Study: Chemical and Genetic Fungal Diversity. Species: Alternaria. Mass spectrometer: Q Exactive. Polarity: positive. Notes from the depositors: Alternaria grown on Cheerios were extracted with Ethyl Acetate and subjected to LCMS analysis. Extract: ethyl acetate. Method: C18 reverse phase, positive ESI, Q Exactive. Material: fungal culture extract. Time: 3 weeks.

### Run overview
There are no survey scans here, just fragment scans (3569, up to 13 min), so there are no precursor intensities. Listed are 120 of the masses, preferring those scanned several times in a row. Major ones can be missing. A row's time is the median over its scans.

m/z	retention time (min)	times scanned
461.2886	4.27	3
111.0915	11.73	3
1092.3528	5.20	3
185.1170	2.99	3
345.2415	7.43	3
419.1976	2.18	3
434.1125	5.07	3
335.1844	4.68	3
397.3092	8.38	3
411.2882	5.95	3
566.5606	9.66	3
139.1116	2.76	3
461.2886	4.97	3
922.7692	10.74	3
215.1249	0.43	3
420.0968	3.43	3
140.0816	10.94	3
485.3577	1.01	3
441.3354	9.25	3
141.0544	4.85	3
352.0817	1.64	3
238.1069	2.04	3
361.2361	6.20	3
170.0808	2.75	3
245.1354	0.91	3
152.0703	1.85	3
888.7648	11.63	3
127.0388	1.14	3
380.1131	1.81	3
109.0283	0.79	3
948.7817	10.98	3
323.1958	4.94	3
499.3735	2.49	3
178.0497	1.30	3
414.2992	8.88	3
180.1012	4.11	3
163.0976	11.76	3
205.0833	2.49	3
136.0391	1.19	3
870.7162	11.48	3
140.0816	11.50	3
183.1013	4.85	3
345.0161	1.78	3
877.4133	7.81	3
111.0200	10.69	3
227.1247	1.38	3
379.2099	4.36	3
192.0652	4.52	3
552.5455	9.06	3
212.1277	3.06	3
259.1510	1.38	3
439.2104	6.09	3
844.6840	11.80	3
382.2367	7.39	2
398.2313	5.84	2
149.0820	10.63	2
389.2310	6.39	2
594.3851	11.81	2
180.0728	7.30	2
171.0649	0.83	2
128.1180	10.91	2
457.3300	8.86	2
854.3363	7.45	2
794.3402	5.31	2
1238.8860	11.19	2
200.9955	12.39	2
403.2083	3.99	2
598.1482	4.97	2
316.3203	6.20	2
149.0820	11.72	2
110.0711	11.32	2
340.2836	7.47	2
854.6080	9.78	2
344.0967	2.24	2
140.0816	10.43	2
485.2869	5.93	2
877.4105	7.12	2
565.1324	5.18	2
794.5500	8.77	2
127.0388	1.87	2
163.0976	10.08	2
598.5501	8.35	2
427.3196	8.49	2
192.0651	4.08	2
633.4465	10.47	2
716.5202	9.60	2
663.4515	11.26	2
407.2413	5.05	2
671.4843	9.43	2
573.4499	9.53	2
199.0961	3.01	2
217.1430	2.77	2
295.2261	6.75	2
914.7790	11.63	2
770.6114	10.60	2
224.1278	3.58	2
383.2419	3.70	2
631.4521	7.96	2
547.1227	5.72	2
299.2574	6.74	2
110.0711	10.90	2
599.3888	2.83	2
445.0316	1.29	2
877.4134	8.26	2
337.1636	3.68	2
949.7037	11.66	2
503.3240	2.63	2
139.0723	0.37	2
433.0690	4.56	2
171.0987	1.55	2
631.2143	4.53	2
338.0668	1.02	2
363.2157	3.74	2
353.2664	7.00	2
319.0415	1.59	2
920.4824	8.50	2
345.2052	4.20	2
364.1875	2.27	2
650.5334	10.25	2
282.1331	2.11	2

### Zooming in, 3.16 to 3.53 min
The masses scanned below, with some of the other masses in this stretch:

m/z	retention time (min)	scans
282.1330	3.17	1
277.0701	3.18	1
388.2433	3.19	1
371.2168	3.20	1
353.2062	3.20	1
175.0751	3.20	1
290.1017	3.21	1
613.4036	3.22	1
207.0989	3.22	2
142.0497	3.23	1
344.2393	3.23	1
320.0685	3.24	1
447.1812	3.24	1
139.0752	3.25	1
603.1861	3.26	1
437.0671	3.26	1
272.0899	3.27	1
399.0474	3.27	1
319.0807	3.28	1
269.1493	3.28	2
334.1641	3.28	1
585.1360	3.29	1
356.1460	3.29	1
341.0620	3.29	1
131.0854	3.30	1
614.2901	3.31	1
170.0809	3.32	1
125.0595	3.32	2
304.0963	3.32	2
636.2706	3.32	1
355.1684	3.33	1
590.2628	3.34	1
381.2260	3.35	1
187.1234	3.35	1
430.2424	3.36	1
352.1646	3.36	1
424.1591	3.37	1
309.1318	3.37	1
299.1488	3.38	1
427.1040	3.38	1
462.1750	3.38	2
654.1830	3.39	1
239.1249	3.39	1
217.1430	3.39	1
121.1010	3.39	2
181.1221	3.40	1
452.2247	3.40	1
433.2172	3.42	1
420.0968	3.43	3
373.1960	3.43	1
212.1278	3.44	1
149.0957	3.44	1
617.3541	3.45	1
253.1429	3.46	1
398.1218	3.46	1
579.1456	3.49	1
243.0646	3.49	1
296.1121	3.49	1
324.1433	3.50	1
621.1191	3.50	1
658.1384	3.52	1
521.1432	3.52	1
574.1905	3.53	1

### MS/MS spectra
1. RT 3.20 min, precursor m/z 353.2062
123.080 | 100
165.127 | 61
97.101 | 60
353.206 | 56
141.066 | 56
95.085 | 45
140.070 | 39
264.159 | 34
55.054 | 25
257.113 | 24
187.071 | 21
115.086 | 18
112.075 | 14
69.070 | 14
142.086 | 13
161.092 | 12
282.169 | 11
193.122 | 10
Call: Composition C18H29N2O5+; not identified further.
Peaks:
- 353.206 = C18H29N2O5+ precursor
- 282.169 = C15H24NO4+ (loss of C3H5NO)
- 264.159 = C15H22NO3+ (loss of C3H7NO2)
- 257.113 = C11H17N2O5+ (loss of C7H12)
- 193.122 = C12H17O2+
- 187.071 = C7H11N2O4+
- 165.127 = C11H17O+
- 161.092 = C6H13N2O3+
- 142.086 = C7H12NO2+
- 141.066 = C6H9N2O2+
- 140.070 = C7H10NO2+
- 123.080 = C8H11O+
- 115.086 = C5H11N2O+
- 112.075 = C6H10NO+
- 97.101 = C7H13+
- 95.085 = C7H11+
- 69.070 = C5H9+
- 55.054 = C4H7+

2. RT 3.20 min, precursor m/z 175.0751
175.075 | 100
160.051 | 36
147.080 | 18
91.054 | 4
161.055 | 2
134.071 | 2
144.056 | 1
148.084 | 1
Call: Composition C11H11O2+; not identified further.
Peaks:
- 175.075 = C11H11O2+ precursor
- 160.051 = C10H8O2+•
- 147.080 = C10H11O+ (loss of CO)
- 91.054 = C7H7+ (loss of C4H4O2)

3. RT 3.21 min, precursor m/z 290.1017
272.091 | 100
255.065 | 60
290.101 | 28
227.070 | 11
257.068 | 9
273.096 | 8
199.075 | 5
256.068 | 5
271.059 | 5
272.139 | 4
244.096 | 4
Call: Composition C15H16NO5+; not identified further.
Peaks:
- 290.101 = C15H16NO5+ precursor
- 272.091 = C15H14NO4+ (loss of H2O)
- 255.065 = C15H11O4+ (loss of H2O + NH3)
- 227.070 = C14H11O3+ (loss of CH5NO2)
- 199.075 = C13H11O2+ (loss of C2H5NO3)

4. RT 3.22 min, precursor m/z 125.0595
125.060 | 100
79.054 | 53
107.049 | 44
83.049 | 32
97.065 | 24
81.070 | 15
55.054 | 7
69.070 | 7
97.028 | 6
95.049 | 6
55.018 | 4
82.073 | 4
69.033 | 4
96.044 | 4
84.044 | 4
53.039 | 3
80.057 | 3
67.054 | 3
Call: Composition C7H9O2+; not identified further.
Peaks:
- 125.060 = C7H9O2+ precursor
- 107.049 = C7H7O+ (loss of H2O)
- 97.065 = C6H9O+ (loss of CO)
- 97.028 = C5H5O2+ (loss of C2H4)
- 95.049 = C6H7O+ (loss of CH2O)
- 83.049 = C5H7O+ (loss of C2H2O)
- 81.070 = C6H9+ (loss of CO2)
- 79.054 = C6H7+ (loss of CH2O2)
- 69.070 = C5H9+ (loss of C2O2)
- 69.033 = C4H5O+ (loss of C3H4O)
- 67.054 = C5H7+ (loss of C2H2O2)
- 55.054 = C4H7+ (loss of C3H2O2)
- 55.018 = C3H3O+ (loss of C4H6O)
- 53.039 = C4H5+ (loss of C3H4O2)

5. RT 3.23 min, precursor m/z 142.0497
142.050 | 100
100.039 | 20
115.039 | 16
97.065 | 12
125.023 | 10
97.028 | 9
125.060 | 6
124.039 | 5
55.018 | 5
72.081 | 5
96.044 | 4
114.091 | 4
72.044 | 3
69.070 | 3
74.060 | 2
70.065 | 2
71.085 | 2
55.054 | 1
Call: Composition C6H8NO3+; not identified further.
Peaks:
- 142.050 = C6H8NO3+ precursor
- 125.023 = C6H5O3+ (loss of NH3)
- 124.039 = C6H6NO2+ (loss of H2O)
- 115.039 = C5H7O3+ (loss of HCN)
- 100.039 = C4H6NO2+ (loss of C2H2O)
- 97.028 = C5H5O2+ (loss of CH3NO)
- 96.044 = C5H6NO+ (loss of CH2O2)
- 72.044 = C3H6NO+ (loss of C3H2O2)
- 70.065 = C4H8N+ (loss of C2O3)
- 55.054 = C4H7+ (loss of C2HNO3)
- 55.018 = C3H3O+ (loss of C3H5NO2)

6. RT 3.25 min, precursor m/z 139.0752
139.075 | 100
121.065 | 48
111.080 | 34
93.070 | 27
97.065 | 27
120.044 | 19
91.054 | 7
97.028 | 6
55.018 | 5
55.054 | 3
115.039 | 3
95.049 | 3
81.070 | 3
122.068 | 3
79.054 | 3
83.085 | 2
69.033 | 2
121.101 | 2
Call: Composition C8H11O2+; not identified further.
Peaks:
- 139.075 = C8H11O2+ precursor
- 121.065 = C8H9O+ (loss of H2O)
- 111.080 = C7H11O+ (loss of CO)
- 97.065 = C6H9O+ (loss of C2H2O)
- 97.028 = C5H5O2+ (loss of C3H6)
- 95.049 = C6H7O+ (loss of C2H4O)
- 93.070 = C7H9+ (loss of CH2O2)
- 91.054 = C7H7+ (loss of CH4O2)
- 83.085 = C6H11+ (loss of C2O2)
- 81.070 = C6H9+ (loss of C2H2O2)
- 79.054 = C6H7+ (loss of C2H4O2)
- 69.033 = C4H5O+ (loss of C4H6O)
- 55.054 = C4H7+ (loss of C4H4O2)
- 55.018 = C3H3O+ (loss of C5H8O)

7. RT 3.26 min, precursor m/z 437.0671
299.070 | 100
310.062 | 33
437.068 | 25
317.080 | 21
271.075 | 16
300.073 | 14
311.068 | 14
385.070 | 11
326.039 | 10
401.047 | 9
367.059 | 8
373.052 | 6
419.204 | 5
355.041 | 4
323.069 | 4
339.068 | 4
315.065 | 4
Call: Tentative formulas, best first: C15H21N2O9S2+ 0.39. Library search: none.

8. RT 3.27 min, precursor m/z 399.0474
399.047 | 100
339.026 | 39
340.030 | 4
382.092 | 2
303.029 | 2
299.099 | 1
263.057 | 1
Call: C15H18Cl2N2NaO5+; most likely C15H18Cl2N2O5 as [M+Na]+. No structure assigned. This ion alone may not settle the call.
Peaks:
- 399.047 = C15H18Cl2N2NaO5+ precursor
- 339.026 = C13H14Cl2N2NaO3+ (loss of C2H4O2)
- 303.029 = C12H13Cl2N2O3+ (loss of C3H5NaO2)

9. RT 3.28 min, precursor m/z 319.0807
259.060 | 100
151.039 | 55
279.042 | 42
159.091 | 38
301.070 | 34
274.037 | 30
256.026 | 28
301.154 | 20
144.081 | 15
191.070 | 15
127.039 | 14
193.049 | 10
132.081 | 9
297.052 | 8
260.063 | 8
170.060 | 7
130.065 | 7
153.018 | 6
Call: Likely SEK-4b, Cc1cc(O)cc2c1C(=O)CC(O)(Cc1cc(O)cc(=O)o1)O2 (C16H14O7, [M+H]+).
Peaks:
- 301.070 = C16H13O6+ (loss of H2O)
- 259.060 = C14H11O5+ (loss of C2H4O2)
- 193.049 = C10H9O4+
- 191.070 = C11H11O3+
- 153.018 = C7H5O4+
- 151.039 = C8H7O3+
- 127.039 = C6H7O3+
Chance of each structure for C16H14O7 [M+H]+:
- SEK-4b, Cc1cc(O)cc2c1C(=O)CC(O)(Cc1cc(O)cc(=O)o1)O2 0.84
- CC1(O)CC(=O)c2c(Cc3cc(O)cc(=O)o3)cc(O)cc2O1 0.03
- none of these 0.13

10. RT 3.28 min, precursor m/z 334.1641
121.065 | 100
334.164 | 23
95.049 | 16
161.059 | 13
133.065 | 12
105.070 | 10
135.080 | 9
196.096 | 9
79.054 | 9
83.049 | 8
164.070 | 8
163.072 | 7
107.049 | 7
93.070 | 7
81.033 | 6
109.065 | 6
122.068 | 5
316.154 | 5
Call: Composition C18H24NO5+; not identified further.
Peaks:
- 334.164 = C18H24NO5+ precursor
- 316.154 = C18H22NO4+ (loss of H2O)
- 196.096 = C10H14NO3+
- 164.070 = C9H10NO2+
- 161.059 = C10H9O2+
- 135.080 = C9H11O+
- 133.065 = C9H9O+
- 121.065 = C8H9O+
- 109.065 = C7H9O+
- 107.049 = C7H7O+
- 105.070 = C8H9+
- 95.049 = C6H7O+
- 93.070 = C7H9+
- 83.049 = C5H7O+
- 81.033 = C5H5O+
- 79.054 = C6H7+

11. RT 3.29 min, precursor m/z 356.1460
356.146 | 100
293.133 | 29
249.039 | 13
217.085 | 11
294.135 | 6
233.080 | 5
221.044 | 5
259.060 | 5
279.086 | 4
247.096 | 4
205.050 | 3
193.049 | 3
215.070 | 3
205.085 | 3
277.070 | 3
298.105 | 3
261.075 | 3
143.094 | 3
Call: C18H23NNaO5+; most likely C18H23NO5 as [M+Na]+. No structure assigned. This ion alone may not settle the call.
Peaks:
- 356.146 = C18H23NNaO5+ precursor
- 298.105 = C15H17NNaO4+ (loss of C3H6O)
- 261.075 = C14H13O5+ (loss of C4H10NNa)
- 259.060 = C14H11O5+
- 247.096 = C14H15O4+
- 233.080 = C13H13O4+
- 221.044 = C11H9O5+
- 217.085 = C13H13O3+
- 215.070 = C13H11O3+
- 205.085 = C12H13O3+
- 205.050 = C11H9O4+
- 193.049 = C10H9O4+

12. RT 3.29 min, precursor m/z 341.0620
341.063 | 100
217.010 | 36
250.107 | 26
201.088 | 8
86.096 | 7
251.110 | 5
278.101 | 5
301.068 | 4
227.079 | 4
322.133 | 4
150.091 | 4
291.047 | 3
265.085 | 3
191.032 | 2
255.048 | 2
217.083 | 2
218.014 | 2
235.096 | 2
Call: Appears at about the same time as scan 9, and the two masses fit one molecule, C16H14O7, as [M+H]+ there and [M+Na]+ here. Going by this scan only: Small ions: 86.096 C5H12N+. Possible markers: 86.096 (leucine or isoleucine immonium). Formula: undetermined. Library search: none.

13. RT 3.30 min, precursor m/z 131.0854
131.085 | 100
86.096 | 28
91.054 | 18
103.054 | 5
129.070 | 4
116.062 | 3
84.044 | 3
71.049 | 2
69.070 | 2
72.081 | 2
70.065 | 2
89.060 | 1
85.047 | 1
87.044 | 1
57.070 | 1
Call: Mass differences fit C2H4 to 103.054. Small ions: 129.070 C10H9+, 103.054 C8H7+, 91.054 C7H7+. Possible markers: 91.054 (benzyl or tropylium). Formula: undetermined. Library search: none.

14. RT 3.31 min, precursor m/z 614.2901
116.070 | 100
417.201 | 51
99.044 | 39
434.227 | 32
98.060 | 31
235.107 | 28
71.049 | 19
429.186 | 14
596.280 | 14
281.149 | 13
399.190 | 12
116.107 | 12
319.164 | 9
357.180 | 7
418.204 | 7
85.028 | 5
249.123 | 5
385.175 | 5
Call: Mass differences fit H2O to 596.280, C6H12O6 to 434.227. Tentative formulas, best first: C28H44N3O12+ 0.89. The first would be C28H43N3O12 as [M+H]+. If C28H44N3O12+: peaks explained: 596.280 C28H42N3O11+, 434.227 C22H32N3O6+, 429.186 C19H29N2O9+, 417.201 C22H29N2O6+, 357.180 C20H25N2O4+, 319.164 C17H23N2O4+, 281.149 C14H21N2O4+, 249.123 C13H17N2O3+, 235.107 C12H15N2O3+, 116.107 C6H14NO+, 116.070 C5H10NO2+, 99.044 C5H7O2+, 98.060 C5H8NO+, 85.028 C4H5O2+, 71.049 C4H7O+. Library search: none.

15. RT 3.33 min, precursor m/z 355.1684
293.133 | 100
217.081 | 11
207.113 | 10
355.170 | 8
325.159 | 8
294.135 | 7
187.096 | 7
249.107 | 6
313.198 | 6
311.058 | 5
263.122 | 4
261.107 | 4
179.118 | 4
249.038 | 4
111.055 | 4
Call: Best ion formula, uncertain: C12H24N6NaO5+.
Peaks:
- 355.170 = C12H24N6NaO5+ precursor
- 325.159 = C11H22N6NaO4+ (loss of CH2O)
- 293.133 = C10H18N6NaO3+ (loss of C2H6O2)
- 263.122 = C9H16N6NaO2+ (loss of C3H8O3)
- 249.107 = C8H14N6NaO2+
- 217.081 = C8H13N2O5+
Chance of each structure for C12H24N6O5 [M+Na]+:
- COCN(COC)c1nc(NCO)nc(N(COC)COC)n1 0.20
- COCNc1nc(N(CO)COC)nc(N(COC)COC)n1 0.15
- none of these 0.65

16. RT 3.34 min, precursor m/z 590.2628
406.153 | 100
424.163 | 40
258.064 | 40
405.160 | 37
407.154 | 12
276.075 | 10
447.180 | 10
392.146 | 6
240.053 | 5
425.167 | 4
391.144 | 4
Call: Formula: undetermined. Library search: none.

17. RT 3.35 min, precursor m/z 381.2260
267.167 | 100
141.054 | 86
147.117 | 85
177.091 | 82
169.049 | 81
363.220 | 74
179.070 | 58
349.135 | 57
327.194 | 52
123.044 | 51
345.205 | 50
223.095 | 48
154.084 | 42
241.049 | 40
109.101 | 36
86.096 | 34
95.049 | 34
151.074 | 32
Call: Mass differences fit 2 H2O to 345.205, 3 H2O to 327.194. Small ions: 169.049 C8H9O4+, 147.117 C11H15+, 141.054 C7H9O3+, 123.044 C7H7O2+, 109.101 C8H13+, 95.049 C6H7O+, 86.096 C5H12N+. Possible markers: 86.096 (leucine or isoleucine immonium). Formula: undetermined. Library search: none.

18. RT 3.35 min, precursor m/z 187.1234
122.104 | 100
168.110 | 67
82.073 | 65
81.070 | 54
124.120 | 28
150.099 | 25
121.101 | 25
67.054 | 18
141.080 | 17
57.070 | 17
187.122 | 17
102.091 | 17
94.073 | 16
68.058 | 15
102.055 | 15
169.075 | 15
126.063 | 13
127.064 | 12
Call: Small ions: 81.070 C6H9+, 67.054 C5H7+, 57.070 C4H9+. Formula: undetermined. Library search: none.

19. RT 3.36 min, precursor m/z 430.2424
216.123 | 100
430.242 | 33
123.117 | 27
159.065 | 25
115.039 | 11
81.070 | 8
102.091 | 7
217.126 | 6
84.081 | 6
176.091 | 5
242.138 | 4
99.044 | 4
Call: Likely COC(=O)CCC(=O)OCCN1C(C)(C)CC(OC(=O)CCC(=O)OC)CC1(C)C (C21H35NO8, [M+H]+).
Peaks:
- 430.242 = C21H36NO8+ precursor
- 242.138 = C12H20NO4+
- 216.123 = C10H18NO4+
- 176.091 = C7H14NO4+
- 159.065 = C7H11O4+
- 123.117 = C9H15+
- 115.039 = C5H7O3+
- 102.091 = C5H12NO+
- 84.081 = C5H10N+ tetrahydropyridinium (piperidine type)
- 81.070 = C6H9+
Chance of each structure for C21H35NO8 [M+H]+:
- COC(=O)CCC(=O)OCCN1C(C)(C)CC(OC(=O)CCC(=O)OC)CC1(C)C 0.78
- none of these 0.22

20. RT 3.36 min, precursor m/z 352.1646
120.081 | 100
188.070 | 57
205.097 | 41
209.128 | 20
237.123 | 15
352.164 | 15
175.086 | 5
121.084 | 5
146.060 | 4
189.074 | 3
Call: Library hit: H-phe-trp-oh; C20H21N3O3; [M+H]+; NC(Cc1ccccc1)C(=O)NC(Cc1c[nH]c2ccccc12)C(=O)O.
Peaks:
- 352.164 = C20H22N3O3+ precursor
- 205.097 = C11H13N2O2+
- 188.070 = C11H10NO2+
- 175.086 = C10H11N2O+
- 146.060 = C9H8NO+
- 120.081 = C8H10N+ phenylalanine immonium

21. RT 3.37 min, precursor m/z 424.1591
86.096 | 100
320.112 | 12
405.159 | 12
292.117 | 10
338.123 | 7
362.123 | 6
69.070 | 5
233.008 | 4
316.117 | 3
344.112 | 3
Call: C20H26NO9+; most likely C20H25NO9 as [M+H]+. No structure assigned.
Peaks:
- 362.123 = C18H20NO7+ (loss of C2H6O2)
- 338.123 = C16H20NO7+ (loss of C4H6O2)
- 320.112 = C16H18NO6+
- 292.117 = C15H18NO5+
- 86.096 = C5H12N+
- 69.070 = C5H9+

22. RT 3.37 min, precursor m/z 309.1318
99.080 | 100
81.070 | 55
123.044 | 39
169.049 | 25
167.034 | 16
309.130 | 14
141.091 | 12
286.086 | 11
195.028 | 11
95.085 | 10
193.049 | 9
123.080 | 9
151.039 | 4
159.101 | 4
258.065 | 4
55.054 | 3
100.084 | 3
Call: [M+H]+ of C16H20O6; best candidate, uncertain: 11-Hydroxycurvularin, CC1CCCC(O)CC(=O)c2c(O)cc(O)cc2CC(=O)O1.
Peaks:
- 309.130 = C16H21O6+ precursor
- 195.028 = C9H7O5+
- 193.049 = C10H9O4+
- 169.049 = C8H9O4+
- 167.034 = C8H7O4+
- 151.039 = C8H7O3+
- 141.091 = C8H13O2+
- 123.080 = C8H11O+
- 123.044 = C7H7O2+
- 99.080 = C6H11O+
- 95.085 = C7H11+
- 81.070 = C6H9+
Chance of each structure for C16H20O6 [M+H]+:
- 11-Hydroxycurvularin, CC1CCCC(O)CC(=O)c2c(O)cc(O)cc2CC(=O)O1 0.68
- Curvulone C, CC1CCCC(CC(=O)c2c(O)cc(O)cc2CC(=O)O)O1 0.09
- Sumalactone D, CC(O)C1CCCCC(=O)c2c(O)cc(O)cc2CC(=O)O1 0.04
- none of these 0.19

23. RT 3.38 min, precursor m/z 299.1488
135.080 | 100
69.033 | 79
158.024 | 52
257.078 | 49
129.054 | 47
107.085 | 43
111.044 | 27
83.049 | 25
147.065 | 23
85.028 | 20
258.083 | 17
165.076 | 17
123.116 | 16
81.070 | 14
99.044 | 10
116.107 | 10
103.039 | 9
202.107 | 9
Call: C15H23O6+; most likely C15H22O6 as [M+H]+. No structure assigned.
Peaks:
- 165.076 = C6H13O5+
- 147.065 = C6H11O4+
- 135.080 = C9H11O+
- 129.054 = C6H9O3+
- 123.116 = C9H15+
- 111.044 = C6H7O2+
- 107.085 = C8H11+
- 103.039 = C4H7O3+
- 99.044 = C5H7O2+
- 85.028 = C4H5O2+
- 83.049 = C5H7O+
- 81.070 = C6H9+
- 69.033 = C4H5O+
Chance of each structure for C15H22O6 [M+H]+:
- Cc1ccc(C2OC(CO)C(O)C(C(O)CO)O2)cc1C 0.20
- Cc1ccc(C2OCC(O)C(C(O)C(O)CO)O2)cc1C 0.05
- none of these 0.75

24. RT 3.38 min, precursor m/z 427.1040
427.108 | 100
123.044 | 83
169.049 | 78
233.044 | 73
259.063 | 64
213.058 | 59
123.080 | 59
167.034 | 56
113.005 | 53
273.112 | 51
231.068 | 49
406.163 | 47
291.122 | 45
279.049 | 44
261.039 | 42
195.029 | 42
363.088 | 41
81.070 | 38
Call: Mass differences fit CH2O2 + H2O to 363.088. Small ions: 169.049 C8H9O4+, 123.080 C8H11O+, 123.044 C7H7O2+, 81.070 C6H9+. Tentative formulas, best first: C18H20N4NaO5S+ 0.15. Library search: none.

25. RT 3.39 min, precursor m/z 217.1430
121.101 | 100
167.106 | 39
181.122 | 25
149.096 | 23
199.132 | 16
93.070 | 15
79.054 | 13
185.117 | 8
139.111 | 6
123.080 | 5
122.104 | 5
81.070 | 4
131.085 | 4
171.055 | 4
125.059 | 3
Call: C11H21O4+; most likely C11H20O4 as [M+H]+. No structure assigned.
Peaks:
- 199.132 = C11H19O3+ (loss of H2O)
- 185.117 = C10H17O3+ (loss of CH4O)
- 181.122 = C11H17O2+ (loss of 2 H2O)
- 167.106 = C10H15O2+
- 149.096 = C10H13O+
- 139.111 = C9H15O+ (loss of C2H6O3)
- 131.085 = C10H11+
- 123.080 = C8H11O+
- 121.101 = C9H13+
- 93.070 = C7H9+
- 81.070 = C6H9+
- 79.054 = C6H7+

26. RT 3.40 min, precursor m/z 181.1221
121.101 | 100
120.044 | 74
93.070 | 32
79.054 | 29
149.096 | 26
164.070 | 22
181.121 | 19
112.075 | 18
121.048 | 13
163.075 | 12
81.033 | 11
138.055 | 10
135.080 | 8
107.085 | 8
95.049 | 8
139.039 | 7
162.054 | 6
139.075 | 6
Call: Appears at about the same time as scan 25, and the two masses fit one molecule, C11H20O4, as [M+H]+ there and [M+H-2H2O]+ here. The ion is then C11H17O2+.
Peaks:
- 181.121 = C11H17O2+ precursor
- 149.096 = C10H13O+ (loss of CH4O)
- 139.075 = C8H11O2+ (loss of C3H6)
- 135.080 = C9H11O+ (loss of C2H6O)
- 121.101 = C9H13+ (loss of C2H4O2)
- 107.085 = C8H11+ (loss of C3H6O2)
- 95.049 = C6H7O+ (loss of C5H10O)
- 93.070 = C7H9+ (loss of C4H8O2)
- 81.033 = C5H5O+
- 79.054 = C6H7+

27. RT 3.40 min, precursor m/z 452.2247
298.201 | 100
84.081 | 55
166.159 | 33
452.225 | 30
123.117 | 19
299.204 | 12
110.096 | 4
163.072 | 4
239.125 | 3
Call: Elutes with scan 19, and together they fit one molecule, C21H35NO8, as [M+H]+ there and [M+Na]+ here. [M+Na]+ of C21H35NO8; best candidate, uncertain: COC(=O)CCC(=O)OCCN1C(C)(C)CC(OC(=O)CCC(=O)OC)CC1(C)C.
Peaks:
- 452.225 = C21H35NNaO8+ precursor
- 298.201 = C16H28NO4+
- 166.159 = C11H20N+
- 123.117 = C9H15+
- 110.096 = C7H12N+
- 84.081 = C5H10N+
Chance of each structure for C21H35NO8 [M+Na]+:
- COC(=O)CCC(=O)OCCN1C(C)(C)CC(OC(=O)CCC(=O)OC)CC1(C)C 0.52
- none of these 0.48

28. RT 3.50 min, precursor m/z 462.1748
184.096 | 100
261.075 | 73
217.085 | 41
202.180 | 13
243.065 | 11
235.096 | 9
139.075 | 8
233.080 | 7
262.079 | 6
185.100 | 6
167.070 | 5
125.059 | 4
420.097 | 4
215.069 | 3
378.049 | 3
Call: C23H28NO9+; most likely C23H27NO9 as [M+H]+. No structure assigned.
Peaks:
- 261.075 = C14H13O5+
- 243.065 = C14H11O4+
- 235.096 = C13H15O4+
- 233.080 = C13H13O4+
- 217.085 = C13H13O3+
- 184.096 = C9H14NO3+
- 167.070 = C9H11O3+
- 139.075 = C8H11O2+
- 125.059 = C7H9O2+

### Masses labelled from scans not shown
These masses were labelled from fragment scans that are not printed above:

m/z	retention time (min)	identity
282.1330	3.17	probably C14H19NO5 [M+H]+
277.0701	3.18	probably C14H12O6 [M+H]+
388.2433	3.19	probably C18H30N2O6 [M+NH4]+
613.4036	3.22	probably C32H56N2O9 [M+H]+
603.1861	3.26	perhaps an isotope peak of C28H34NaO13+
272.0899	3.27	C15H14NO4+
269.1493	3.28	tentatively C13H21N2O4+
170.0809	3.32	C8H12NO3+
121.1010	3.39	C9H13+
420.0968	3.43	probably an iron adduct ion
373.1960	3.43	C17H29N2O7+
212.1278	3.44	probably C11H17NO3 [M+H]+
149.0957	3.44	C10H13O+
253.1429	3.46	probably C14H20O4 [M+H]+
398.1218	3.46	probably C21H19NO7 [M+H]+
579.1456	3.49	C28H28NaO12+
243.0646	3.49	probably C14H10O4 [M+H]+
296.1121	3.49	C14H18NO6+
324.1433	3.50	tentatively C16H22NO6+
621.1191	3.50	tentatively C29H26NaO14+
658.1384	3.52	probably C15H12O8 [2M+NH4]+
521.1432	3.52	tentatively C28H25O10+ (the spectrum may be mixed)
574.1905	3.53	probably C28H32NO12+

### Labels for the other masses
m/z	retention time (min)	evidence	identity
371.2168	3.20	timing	probably [M+H]+ of the molecule that gives 388.2433 (C18H30N2O6)
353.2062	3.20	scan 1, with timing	probably [M+H-H2O]+ of the molecule that gives 388.2433 (C18H30N2O6)
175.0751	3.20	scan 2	C11H11O2+
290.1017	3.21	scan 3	C15H16NO5+
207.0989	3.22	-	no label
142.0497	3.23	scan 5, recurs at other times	C6H8NO3+ (perhaps background, or a peak's tail)
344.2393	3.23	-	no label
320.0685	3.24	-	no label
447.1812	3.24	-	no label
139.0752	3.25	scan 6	C8H11O2+
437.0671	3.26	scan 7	no label
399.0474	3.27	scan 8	probably C15H18Cl2N2O5 [M+Na]+
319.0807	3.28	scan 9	likely SEK-4b, C16H14O7 [M+H]+
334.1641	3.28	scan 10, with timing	probably [M+H]+ of the molecule that gives 356.1460 (C18H23NO5)
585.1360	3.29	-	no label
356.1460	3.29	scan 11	probably C18H23NO5 [M+Na]+
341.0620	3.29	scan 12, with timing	probably [M+Na]+ of the molecule that gives 319.0807 (likely SEK-4b)
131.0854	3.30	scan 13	no label
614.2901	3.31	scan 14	no label
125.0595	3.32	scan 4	C7H9O2+
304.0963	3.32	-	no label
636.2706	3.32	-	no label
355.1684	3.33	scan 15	tentatively C12H24N6NaO5+
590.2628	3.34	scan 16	no label
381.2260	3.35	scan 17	no label
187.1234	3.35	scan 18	no label
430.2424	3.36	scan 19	likely COC(=O)CCC(=O)OCCN1C(C)(C)CC(OC(=O)CCC(=O)OC)CC1(C)C, C21H35NO8 [M+H]+, usually a lab contaminant
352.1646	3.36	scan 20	putatively H-phe-trp-oh, C20H21N3O3 [M+H]+
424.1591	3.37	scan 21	probably C20H25NO9 [M+H]+
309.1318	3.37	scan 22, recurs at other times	tentatively 11-Hydroxycurvularin, C16H20O6 [M+H]+ (perhaps background, or a peak's tail)
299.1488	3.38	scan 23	probably C15H22O6 [M+H]+
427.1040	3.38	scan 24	no label
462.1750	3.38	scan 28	probably C23H27NO9 [M+H]+
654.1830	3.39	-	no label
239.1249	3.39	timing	probably [M+Na]+ of the molecule that gives 217.1430 (C11H20O4)
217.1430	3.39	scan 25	probably C11H20O4 [M+H]+
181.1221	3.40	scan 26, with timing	probably [M+H-2H2O]+ of the molecule that gives 217.1430 (C11H20O4)
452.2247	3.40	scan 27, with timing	probably [M+Na]+ of the molecule that gives 430.2424 (C21H35NO8), usually a lab contaminant
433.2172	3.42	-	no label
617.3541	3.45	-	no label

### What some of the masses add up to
- At 3.19 min, 3 masses probably come from one molecule, C18H30N2O6: 388.2433 [M+NH4]+, 371.2168 [M+H]+ and 353.2062 [M+H-H2O]+.
- At 3.28 min, 2 masses probably come from one molecule, likely SEK-4b (C16H14O7): 319.0807 [M+H]+ and 341.0620 [M+Na]+.
- At 3.29 min, 2 masses probably come from one molecule, C18H23NO5: 356.1460 [M+Na]+ and 334.1641 [M+H]+.
- At 3.36 min, 2 masses probably come from one molecule, likely COC(=O)CCC(=O)OCCN1C(C)(C)CC(OC(=O)CCC(=O)OC)CC1(C)C (C21H35NO8), usually a lab contaminant: 430.2424 [M+H]+ and 452.2247 [M+Na]+.
- At 3.39 min, 3 masses probably come from one molecule, C11H20O4: 217.1430 [M+H]+, 239.1249 [M+Na]+ and 181.1221 [M+H-2H2O]+.